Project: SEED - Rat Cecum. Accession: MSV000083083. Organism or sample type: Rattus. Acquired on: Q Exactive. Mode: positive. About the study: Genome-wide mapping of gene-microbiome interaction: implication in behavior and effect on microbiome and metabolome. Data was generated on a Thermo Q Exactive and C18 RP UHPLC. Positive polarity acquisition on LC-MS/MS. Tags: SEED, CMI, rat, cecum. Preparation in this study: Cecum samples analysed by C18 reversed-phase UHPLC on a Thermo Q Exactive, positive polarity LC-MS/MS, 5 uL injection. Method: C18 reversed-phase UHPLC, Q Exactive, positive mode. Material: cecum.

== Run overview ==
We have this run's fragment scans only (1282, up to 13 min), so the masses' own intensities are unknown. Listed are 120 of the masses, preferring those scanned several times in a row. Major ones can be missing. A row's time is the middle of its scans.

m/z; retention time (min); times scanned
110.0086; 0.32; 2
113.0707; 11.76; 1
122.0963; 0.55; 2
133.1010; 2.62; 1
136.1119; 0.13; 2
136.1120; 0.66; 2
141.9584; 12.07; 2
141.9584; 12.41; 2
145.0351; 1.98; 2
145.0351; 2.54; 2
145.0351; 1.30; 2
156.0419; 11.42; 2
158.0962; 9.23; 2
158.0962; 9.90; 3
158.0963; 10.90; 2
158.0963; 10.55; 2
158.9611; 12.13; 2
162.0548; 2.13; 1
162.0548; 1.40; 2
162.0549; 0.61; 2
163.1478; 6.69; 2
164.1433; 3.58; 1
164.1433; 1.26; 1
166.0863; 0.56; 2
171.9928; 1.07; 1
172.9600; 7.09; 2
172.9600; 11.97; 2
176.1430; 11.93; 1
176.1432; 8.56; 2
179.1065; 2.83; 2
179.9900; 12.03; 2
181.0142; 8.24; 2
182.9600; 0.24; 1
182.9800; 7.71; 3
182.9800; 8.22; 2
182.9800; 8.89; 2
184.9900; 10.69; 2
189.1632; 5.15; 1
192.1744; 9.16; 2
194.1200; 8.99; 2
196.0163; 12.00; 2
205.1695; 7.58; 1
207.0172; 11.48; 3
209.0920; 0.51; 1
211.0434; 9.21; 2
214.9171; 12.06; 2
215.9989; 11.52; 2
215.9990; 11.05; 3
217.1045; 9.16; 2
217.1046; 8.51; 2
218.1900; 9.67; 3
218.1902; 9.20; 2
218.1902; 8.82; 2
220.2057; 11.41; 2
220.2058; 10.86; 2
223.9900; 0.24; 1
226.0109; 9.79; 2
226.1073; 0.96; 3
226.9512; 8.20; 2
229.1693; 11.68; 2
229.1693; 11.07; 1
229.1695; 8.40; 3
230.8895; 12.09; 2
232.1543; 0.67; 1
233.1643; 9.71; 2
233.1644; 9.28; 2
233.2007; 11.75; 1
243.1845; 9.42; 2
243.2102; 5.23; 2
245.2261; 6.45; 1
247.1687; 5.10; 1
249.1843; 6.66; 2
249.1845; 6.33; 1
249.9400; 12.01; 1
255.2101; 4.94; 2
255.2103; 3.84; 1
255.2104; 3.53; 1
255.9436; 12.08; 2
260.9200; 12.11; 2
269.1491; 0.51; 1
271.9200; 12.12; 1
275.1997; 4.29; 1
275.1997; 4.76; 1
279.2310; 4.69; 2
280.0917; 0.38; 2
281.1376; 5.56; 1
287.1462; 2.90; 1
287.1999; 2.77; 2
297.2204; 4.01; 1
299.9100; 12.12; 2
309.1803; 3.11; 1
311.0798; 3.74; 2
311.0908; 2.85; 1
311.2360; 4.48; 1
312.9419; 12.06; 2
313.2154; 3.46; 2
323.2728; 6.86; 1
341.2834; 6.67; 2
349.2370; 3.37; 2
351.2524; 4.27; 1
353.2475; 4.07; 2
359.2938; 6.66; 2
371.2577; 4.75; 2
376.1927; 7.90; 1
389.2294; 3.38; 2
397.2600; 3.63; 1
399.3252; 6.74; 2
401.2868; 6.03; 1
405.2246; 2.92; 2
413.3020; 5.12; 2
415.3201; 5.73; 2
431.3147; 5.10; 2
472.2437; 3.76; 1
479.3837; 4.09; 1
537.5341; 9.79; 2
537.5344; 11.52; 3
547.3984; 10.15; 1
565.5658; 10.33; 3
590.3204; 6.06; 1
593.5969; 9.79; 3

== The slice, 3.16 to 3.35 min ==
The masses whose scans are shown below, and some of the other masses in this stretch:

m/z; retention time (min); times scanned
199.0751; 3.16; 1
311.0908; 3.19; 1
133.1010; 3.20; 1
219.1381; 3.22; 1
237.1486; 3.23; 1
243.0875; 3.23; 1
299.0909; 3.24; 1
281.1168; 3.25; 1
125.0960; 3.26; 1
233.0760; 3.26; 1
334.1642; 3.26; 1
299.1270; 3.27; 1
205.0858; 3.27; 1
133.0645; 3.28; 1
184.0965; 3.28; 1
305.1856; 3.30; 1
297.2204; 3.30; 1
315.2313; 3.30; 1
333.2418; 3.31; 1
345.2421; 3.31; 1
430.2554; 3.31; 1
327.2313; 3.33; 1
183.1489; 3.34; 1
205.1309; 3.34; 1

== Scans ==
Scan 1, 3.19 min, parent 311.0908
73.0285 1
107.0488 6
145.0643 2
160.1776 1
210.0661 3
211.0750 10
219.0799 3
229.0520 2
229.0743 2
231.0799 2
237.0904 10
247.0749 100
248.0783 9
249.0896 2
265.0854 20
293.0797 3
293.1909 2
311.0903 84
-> C18H15O5+; most likely C18H14O5 as [M+H]+. No structure assigned.
Annotated peaks:
  107.0488: C7H7O+
  211.0750: C14H11O2+
  237.0904: C16H13O2+ loss of C2H2O3
  247.0749: C17H11O2+ loss of CH2O2 + H2O
  265.0854: C17H13O3+ loss of CH2O2
  311.0903: C18H15O5+ (precursor)

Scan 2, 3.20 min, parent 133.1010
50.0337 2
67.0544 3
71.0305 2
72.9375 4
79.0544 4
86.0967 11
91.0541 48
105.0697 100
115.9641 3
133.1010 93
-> Mass differences fit C2H4 to 105.0697, C3H6 to 91.0541. Fragments with one fitting formula: 105.0697 C8H9+, 91.0541 C7H7+. Commonly read as 91.0541 (benzyl or tropylium), though other structures fit.

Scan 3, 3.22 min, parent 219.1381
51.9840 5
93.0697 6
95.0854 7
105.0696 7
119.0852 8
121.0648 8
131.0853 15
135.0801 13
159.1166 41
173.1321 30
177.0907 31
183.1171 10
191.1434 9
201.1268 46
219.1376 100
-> Composition C14H19O2+; not identified further.
Annotated peaks:
  93.0697: C7H9+
  95.0854: C7H11+
  105.0696: C8H9+
  119.0852: C9H11+
  121.0648: C8H9O+ loss of C6H10O
  131.0853: C10H11+ loss of C4H8O2
  135.0801: C9H11O+ loss of C5H8O
  159.1166: C12H15+ loss of C2H4O2
  173.1321: C13H17+ loss of CH2O2
  177.0907: C11H13O2+ loss of C3H6
  183.1171: C14H15+ loss of 2 H2O
  191.1434: C13H19O+ loss of CO
  201.1268: C14H17O+ loss of H2O
  219.1376: C14H19O2+ (precursor)

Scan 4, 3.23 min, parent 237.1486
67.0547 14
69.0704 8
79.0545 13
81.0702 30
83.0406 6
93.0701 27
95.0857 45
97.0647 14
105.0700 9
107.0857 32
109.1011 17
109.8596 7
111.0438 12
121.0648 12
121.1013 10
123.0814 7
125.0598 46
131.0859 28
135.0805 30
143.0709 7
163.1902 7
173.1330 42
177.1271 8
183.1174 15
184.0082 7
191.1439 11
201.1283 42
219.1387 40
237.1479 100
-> Composition C14H21O3+; not identified further.
Annotated peaks:
  67.0547: C5H7+
  69.0704: C5H9+
  79.0545: C6H7+
  81.0702: C6H9+
  93.0701: C7H9+
  95.0857: C7H11+
  97.0647: C6H9O+
  105.0700: C8H9+
  107.0857: C8H11+
  109.1011: C8H13+
  111.0438: C6H7O2+
  121.0648: C8H9O+
  121.1013: C9H13+
  125.0598: C7H9O2+
  131.0859: C10H11+
  135.0805: C9H11O+
  143.0709: C7H11O3+ loss of C7H10
  173.1330: C13H17+ loss of CH2O2 + H2O
  177.1271: C12H17O+ loss of C2H4O2
  183.1174: C14H15+ loss of 3 H2O
  237.1479: C14H21O3+ (precursor)

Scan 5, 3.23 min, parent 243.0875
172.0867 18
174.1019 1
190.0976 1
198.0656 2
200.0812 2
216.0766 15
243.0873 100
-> Putatively lumichrome (C12H10N4O2, [M+H]+): c1(O)nc(O)c2nc3cc(C)c(C)cc3nc2n1.
Annotated peaks:
  172.0867: C10H10N3+ loss of C2HNO2
  198.0656: C11H8N3O+ loss of CH3NO
  200.0812: C11H10N3O+ loss of HNCO
  216.0766: C11H10N3O2+ loss of HCN
  243.0873: C12H11N4O2+ (precursor)

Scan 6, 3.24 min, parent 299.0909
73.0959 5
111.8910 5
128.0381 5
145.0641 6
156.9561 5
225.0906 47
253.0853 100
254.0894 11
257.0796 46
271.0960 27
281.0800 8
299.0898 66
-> Composition C17H15O5+; not identified further.
Annotated peaks:
  145.0641: C10H9O+
  225.0906: C15H13O2+ loss of C2H2O3
  253.0853: C16H13O3+ loss of CH2O2
  257.0796: C15H13O4+ loss of C2H2O
  271.0960: C16H15O4+ loss of CO
  281.0800: C17H13O4+ loss of H2O
  299.0898: C17H15O5+ (precursor)

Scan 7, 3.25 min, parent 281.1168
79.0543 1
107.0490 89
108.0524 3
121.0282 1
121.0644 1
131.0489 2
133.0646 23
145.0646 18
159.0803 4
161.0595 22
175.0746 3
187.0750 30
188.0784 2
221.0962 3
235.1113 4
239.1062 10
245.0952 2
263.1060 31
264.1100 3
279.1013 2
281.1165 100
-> Composition C18H17O3+; not identified further.
Annotated peaks:
  107.0490: C7H7O+
  133.0646: C9H9O+
  145.0646: C10H9O+
  159.0803: C11H11O+
  161.0595: C10H9O2+
  187.0750: C12H11O2+ loss of C6H6O
  235.1113: C17H15O+ loss of CH2O2
  239.1062: C16H15O2+ loss of C2H2O
  263.1060: C18H15O2+ loss of H2O
  281.1165: C18H17O3+ (precursor)

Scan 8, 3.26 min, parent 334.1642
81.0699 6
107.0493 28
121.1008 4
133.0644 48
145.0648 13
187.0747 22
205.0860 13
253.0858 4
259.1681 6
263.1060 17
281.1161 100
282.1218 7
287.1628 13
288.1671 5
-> Composition C18H24NO5+; not identified further.
Annotated peaks:
  81.0699: C6H9+
  107.0493: C7H7O+
  133.0644: C9H9O+
  145.0648: C10H9O+
  187.0747: C12H11O2+
  205.0860: C12H13O3+
  259.1681: C17H23O2+ loss of CHNO3
  263.1060: C18H15O2+
  281.1161: C18H17O3+ loss of 2 H2O + NH3

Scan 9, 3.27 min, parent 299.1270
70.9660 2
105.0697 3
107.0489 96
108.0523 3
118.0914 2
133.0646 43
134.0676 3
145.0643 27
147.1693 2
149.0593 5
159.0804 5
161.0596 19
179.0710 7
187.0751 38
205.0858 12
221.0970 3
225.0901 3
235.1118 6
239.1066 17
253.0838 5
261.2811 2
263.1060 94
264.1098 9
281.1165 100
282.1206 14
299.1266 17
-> Neutral formula C18H18O4 ([M+H]+); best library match Enterolactone, SMILES c1c(O)cccc1CC1C(=O)OCC1Cc1cccc(O)c1. Regioisomers cannot be ruled out by MS2.
Annotated peaks:
  107.0489: C7H7O+
  133.0646: C9H9O+
  145.0643: C10H9O+
  149.0593: C9H9O2+
  159.0804: C11H11O+
  161.0596: C10H9O2+
  187.0751: C12H11O2+
  205.0858: C12H13O3+ loss of C6H6O
  235.1118: C17H15O+ loss of CH2O2 + H2O
  239.1066: C16H15O2+ loss of C2H4O2
  263.1060: C18H15O2+ loss of 2 H2O
  281.1165: C18H17O3+ loss of H2O
  299.1266: C18H19O4+ (precursor)

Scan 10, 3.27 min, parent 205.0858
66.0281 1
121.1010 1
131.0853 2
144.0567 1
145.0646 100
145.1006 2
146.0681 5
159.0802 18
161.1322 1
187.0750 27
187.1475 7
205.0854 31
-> Composition C12H13O3+; not identified further.
Annotated peaks:
  145.0646: C10H9O+ loss of C2H4O2
  159.0802: C11H11O+ loss of CH2O2
  187.0750: C12H11O2+ loss of H2O
  205.0854: C12H13O3+ (precursor)

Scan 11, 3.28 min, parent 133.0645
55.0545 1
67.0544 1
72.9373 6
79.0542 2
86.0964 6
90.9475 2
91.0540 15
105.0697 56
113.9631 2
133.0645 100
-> Level 4: C9H9O+.
Annotated peaks:
  91.0540: C7H7+ loss of C2H2O
  105.0697: C8H9+ loss of CO
  133.0645: C9H9O+ (precursor)

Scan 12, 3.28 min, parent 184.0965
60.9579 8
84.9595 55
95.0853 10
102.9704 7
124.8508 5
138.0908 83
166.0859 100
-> C9H14NO3+; most likely C9H13NO3 as [M+H]+. No structure assigned.
Annotated peaks:
  95.0853: C7H11+ loss of C2H3NO3
  138.0908: C8H12NO+ loss of CH2O2
  166.0859: C9H12NO2+ loss of H2O

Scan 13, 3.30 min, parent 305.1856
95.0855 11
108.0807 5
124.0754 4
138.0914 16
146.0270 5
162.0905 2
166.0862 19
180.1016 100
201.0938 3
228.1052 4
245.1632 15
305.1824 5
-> Composition C17H25N2O3+; not identified further.
Annotated peaks:
  95.0855: C7H11+
  108.0807: C7H10N+
  138.0914: C8H12NO+
  166.0862: C9H12NO2+
  180.1016: C10H14NO2+
  305.1824: C17H25N2O3+ (precursor)

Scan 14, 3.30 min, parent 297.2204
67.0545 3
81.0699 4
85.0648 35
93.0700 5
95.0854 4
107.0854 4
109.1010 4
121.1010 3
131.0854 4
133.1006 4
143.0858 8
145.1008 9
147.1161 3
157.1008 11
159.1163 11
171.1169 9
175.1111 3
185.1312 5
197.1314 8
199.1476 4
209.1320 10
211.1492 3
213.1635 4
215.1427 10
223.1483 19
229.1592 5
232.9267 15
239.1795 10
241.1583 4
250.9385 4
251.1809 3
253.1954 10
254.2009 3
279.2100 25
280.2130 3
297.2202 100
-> Composition C21H29O+; not identified further. Class: Steroids and steroid derivatives.
Annotated peaks:
  67.0545: C5H7+
  81.0699: C6H9+
  85.0648: C5H9O+
  93.0700: C7H9+
  95.0854: C7H11+
  107.0854: C8H11+
  109.1010: C8H13+
  121.1010: C9H13+
  131.0854: C10H11+
  133.1006: C10H13+
  143.0858: C11H11+
  145.1008: C11H13+
  147.1161: C11H15+
  157.1008: C12H13+
  159.1163: C12H15+
  171.1169: C13H15+
  175.1111: C12H15O+
  185.1312: C14H17+
  197.1314: C15H17+
  199.1476: C15H19+ loss of C6H10O
  209.1320: C16H17+ loss of C5H12O
  213.1635: C16H21+ loss of C5H8O
  215.1427: C15H19O+ loss of C6H10
  223.1483: C17H19+ loss of C4H10O
  229.1592: C16H21O+ loss of C5H8
  239.1795: C18H23+ loss of C3H6O
  241.1583: C17H21O+ loss of C4H8
  253.1954: C19H25+ loss of C2H4O
  279.2100: C21H27+ loss of H2O
  297.2202: C21H29O+ (precursor)

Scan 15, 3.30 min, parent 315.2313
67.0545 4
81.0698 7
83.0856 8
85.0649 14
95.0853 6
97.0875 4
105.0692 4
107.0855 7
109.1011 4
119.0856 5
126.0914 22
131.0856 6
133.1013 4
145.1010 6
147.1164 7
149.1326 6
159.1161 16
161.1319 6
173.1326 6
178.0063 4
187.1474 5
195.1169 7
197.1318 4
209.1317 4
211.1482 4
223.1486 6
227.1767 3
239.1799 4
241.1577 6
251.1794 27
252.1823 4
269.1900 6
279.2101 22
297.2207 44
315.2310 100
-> Composition C21H31O2+; not identified further.
Annotated peaks:
  67.0545: C5H7+
  81.0698: C6H9+
  83.0856: C6H11+
  85.0649: C5H9O+
  95.0853: C7H11+
  105.0692: C8H9+
  107.0855: C8H11+
  109.1011: C8H13+
  119.0856: C9H11+
  131.0856: C10H11+
  133.1013: C10H13+
  145.1010: C11H13+
  147.1164: C11H15+
  149.1326: C11H17+
  159.1161: C12H15+
  161.1319: C12H17+
  173.1326: C13H17+
  187.1474: C14H19+
  197.1318: C15H17+
  211.1482: C16H19+
  239.1799: C18H23+ loss of C3H8O2
  241.1577: C17H21O+ loss of C4H10O
  251.1794: C19H23+
  269.1900: C19H25O+ loss of C2H6O
  279.2101: C21H27+ loss of 2 H2O
  297.2207: C21H29O+ loss of H2O
  315.2310: C21H31O2+ (precursor)
Structure candidates, most likely first:
  7-Dehydropregnenolone, CC(=O)C1CCC2C3=CC=C4CC(O)CCC4(C)C3CCC12C as [M+H]+, p=0.23
  Alfaxalone, CC(=O)C1CCC2C3CCC4CC(O)CCC4(C)C3C(=O)CC12C as [M+H-H2O]+, p=0.14
  7alpha-hydroxypregnenolone, CC(=O)C1CCC2C3C(O)C=C4CC(O)CCC4(C)C3CCC12C as [M+H-H2O]+, p=0.03
  none of these, p=0.60

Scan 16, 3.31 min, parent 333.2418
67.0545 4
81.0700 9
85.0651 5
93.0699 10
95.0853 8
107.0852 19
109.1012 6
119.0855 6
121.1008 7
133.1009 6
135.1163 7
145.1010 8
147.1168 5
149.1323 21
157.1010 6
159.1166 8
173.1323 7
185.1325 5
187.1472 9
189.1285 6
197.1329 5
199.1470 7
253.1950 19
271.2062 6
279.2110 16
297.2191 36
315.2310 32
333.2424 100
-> Composition C21H33O3+; not identified further. Class: Steroids and steroid derivatives.
Annotated peaks:
  67.0545: C5H7+
  81.0700: C6H9+
  85.0651: C5H9O+
  93.0699: C7H9+
  95.0853: C7H11+
  107.0852: C8H11+
  109.1012: C8H13+
  119.0855: C9H11+
  121.1008: C9H13+
  133.1009: C10H13+
  135.1163: C10H15+
  145.1010: C11H13+
  147.1168: C11H15+
  149.1323: C11H17+
  157.1010: C12H13+
  159.1166: C12H15+
  173.1323: C13H17+
  185.1325: C14H17+
  187.1472: C14H19+
  199.1470: C15H19+
  253.1950: C19H25+
  271.2062: C19H27O+ loss of C2H6O2
  279.2110: C21H27+ loss of 3 H2O
  315.2310: C21H31O2+ loss of H2O
  333.2424: C21H33O3+ (precursor)

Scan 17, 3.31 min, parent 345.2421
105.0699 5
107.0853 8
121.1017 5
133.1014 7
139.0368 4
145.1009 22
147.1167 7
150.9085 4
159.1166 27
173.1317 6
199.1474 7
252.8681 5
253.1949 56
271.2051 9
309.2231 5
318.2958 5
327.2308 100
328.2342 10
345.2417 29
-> Composition C22H33O3+; not identified further. Class: Steroids and steroid derivatives.
Annotated peaks:
  105.0699: C8H9+
  107.0853: C8H11+
  121.1017: C9H13+
  133.1014: C10H13+
  145.1009: C11H13+
  147.1167: C11H15+
  159.1166: C12H15+
  173.1317: C13H17+
  199.1474: C15H19+
  253.1949: C19H25+ loss of C3H8O3
  271.2051: C19H27O+ loss of C3H6O2
  327.2308: C22H31O2+ loss of H2O
  345.2417: C22H33O3+ (precursor)

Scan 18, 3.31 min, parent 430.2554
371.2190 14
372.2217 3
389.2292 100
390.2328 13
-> Composition C23H37NNaO5+; not identified further. This ion alone may not settle the call.
Annotated peaks:
  371.2190: C21H32NaO4+ loss of C2H5NO
  389.2292: C21H34NaO5+ loss of C2H3N

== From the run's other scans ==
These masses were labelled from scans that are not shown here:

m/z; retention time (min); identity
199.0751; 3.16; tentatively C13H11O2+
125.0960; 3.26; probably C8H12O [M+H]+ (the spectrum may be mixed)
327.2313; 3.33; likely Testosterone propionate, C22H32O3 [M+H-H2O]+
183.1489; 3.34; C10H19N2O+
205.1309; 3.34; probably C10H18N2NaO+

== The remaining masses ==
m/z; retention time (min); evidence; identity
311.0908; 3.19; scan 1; probably C18H14O5 [M+H]+
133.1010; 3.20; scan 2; unknown
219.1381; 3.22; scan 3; C14H19O2+
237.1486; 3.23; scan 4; C14H21O3+
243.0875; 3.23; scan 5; putatively lumichrome, C12H10N4O2 [M+H]+
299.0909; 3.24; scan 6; C17H15O5+
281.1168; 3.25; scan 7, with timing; probably [M+H-H2O]+ of the molecule that gives 299.1270 (putatively Enterolactone)
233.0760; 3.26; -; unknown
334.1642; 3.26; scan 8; C18H24NO5+
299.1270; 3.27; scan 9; putatively Enterolactone, C18H18O4 [M+H]+
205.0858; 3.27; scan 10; C12H13O3+
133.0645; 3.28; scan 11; C9H9O+
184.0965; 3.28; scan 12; probably C9H13NO3 [M+H]+
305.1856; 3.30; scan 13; C17H25N2O3+
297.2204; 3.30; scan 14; C21H29O+
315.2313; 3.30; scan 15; C21H31O2+
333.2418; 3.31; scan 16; C21H33O3+
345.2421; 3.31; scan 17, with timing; probably [M+H]+ of the molecule that gives 327.2313 (likely Testosterone propionate)
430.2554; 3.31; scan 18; probably C23H37NNaO5+

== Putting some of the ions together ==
- At 3.27 min, 2 masses probably come from one molecule, putatively Enterolactone (C18H18O4): 299.1270 [M+H]+ and 281.1168 [M+H-H2O]+.
- At 3.33 min, 2 masses probably come from one molecule, likely Testosterone propionate (C22H32O3): 327.2313 [M+H-H2O]+ and 345.2421 [M+H]+.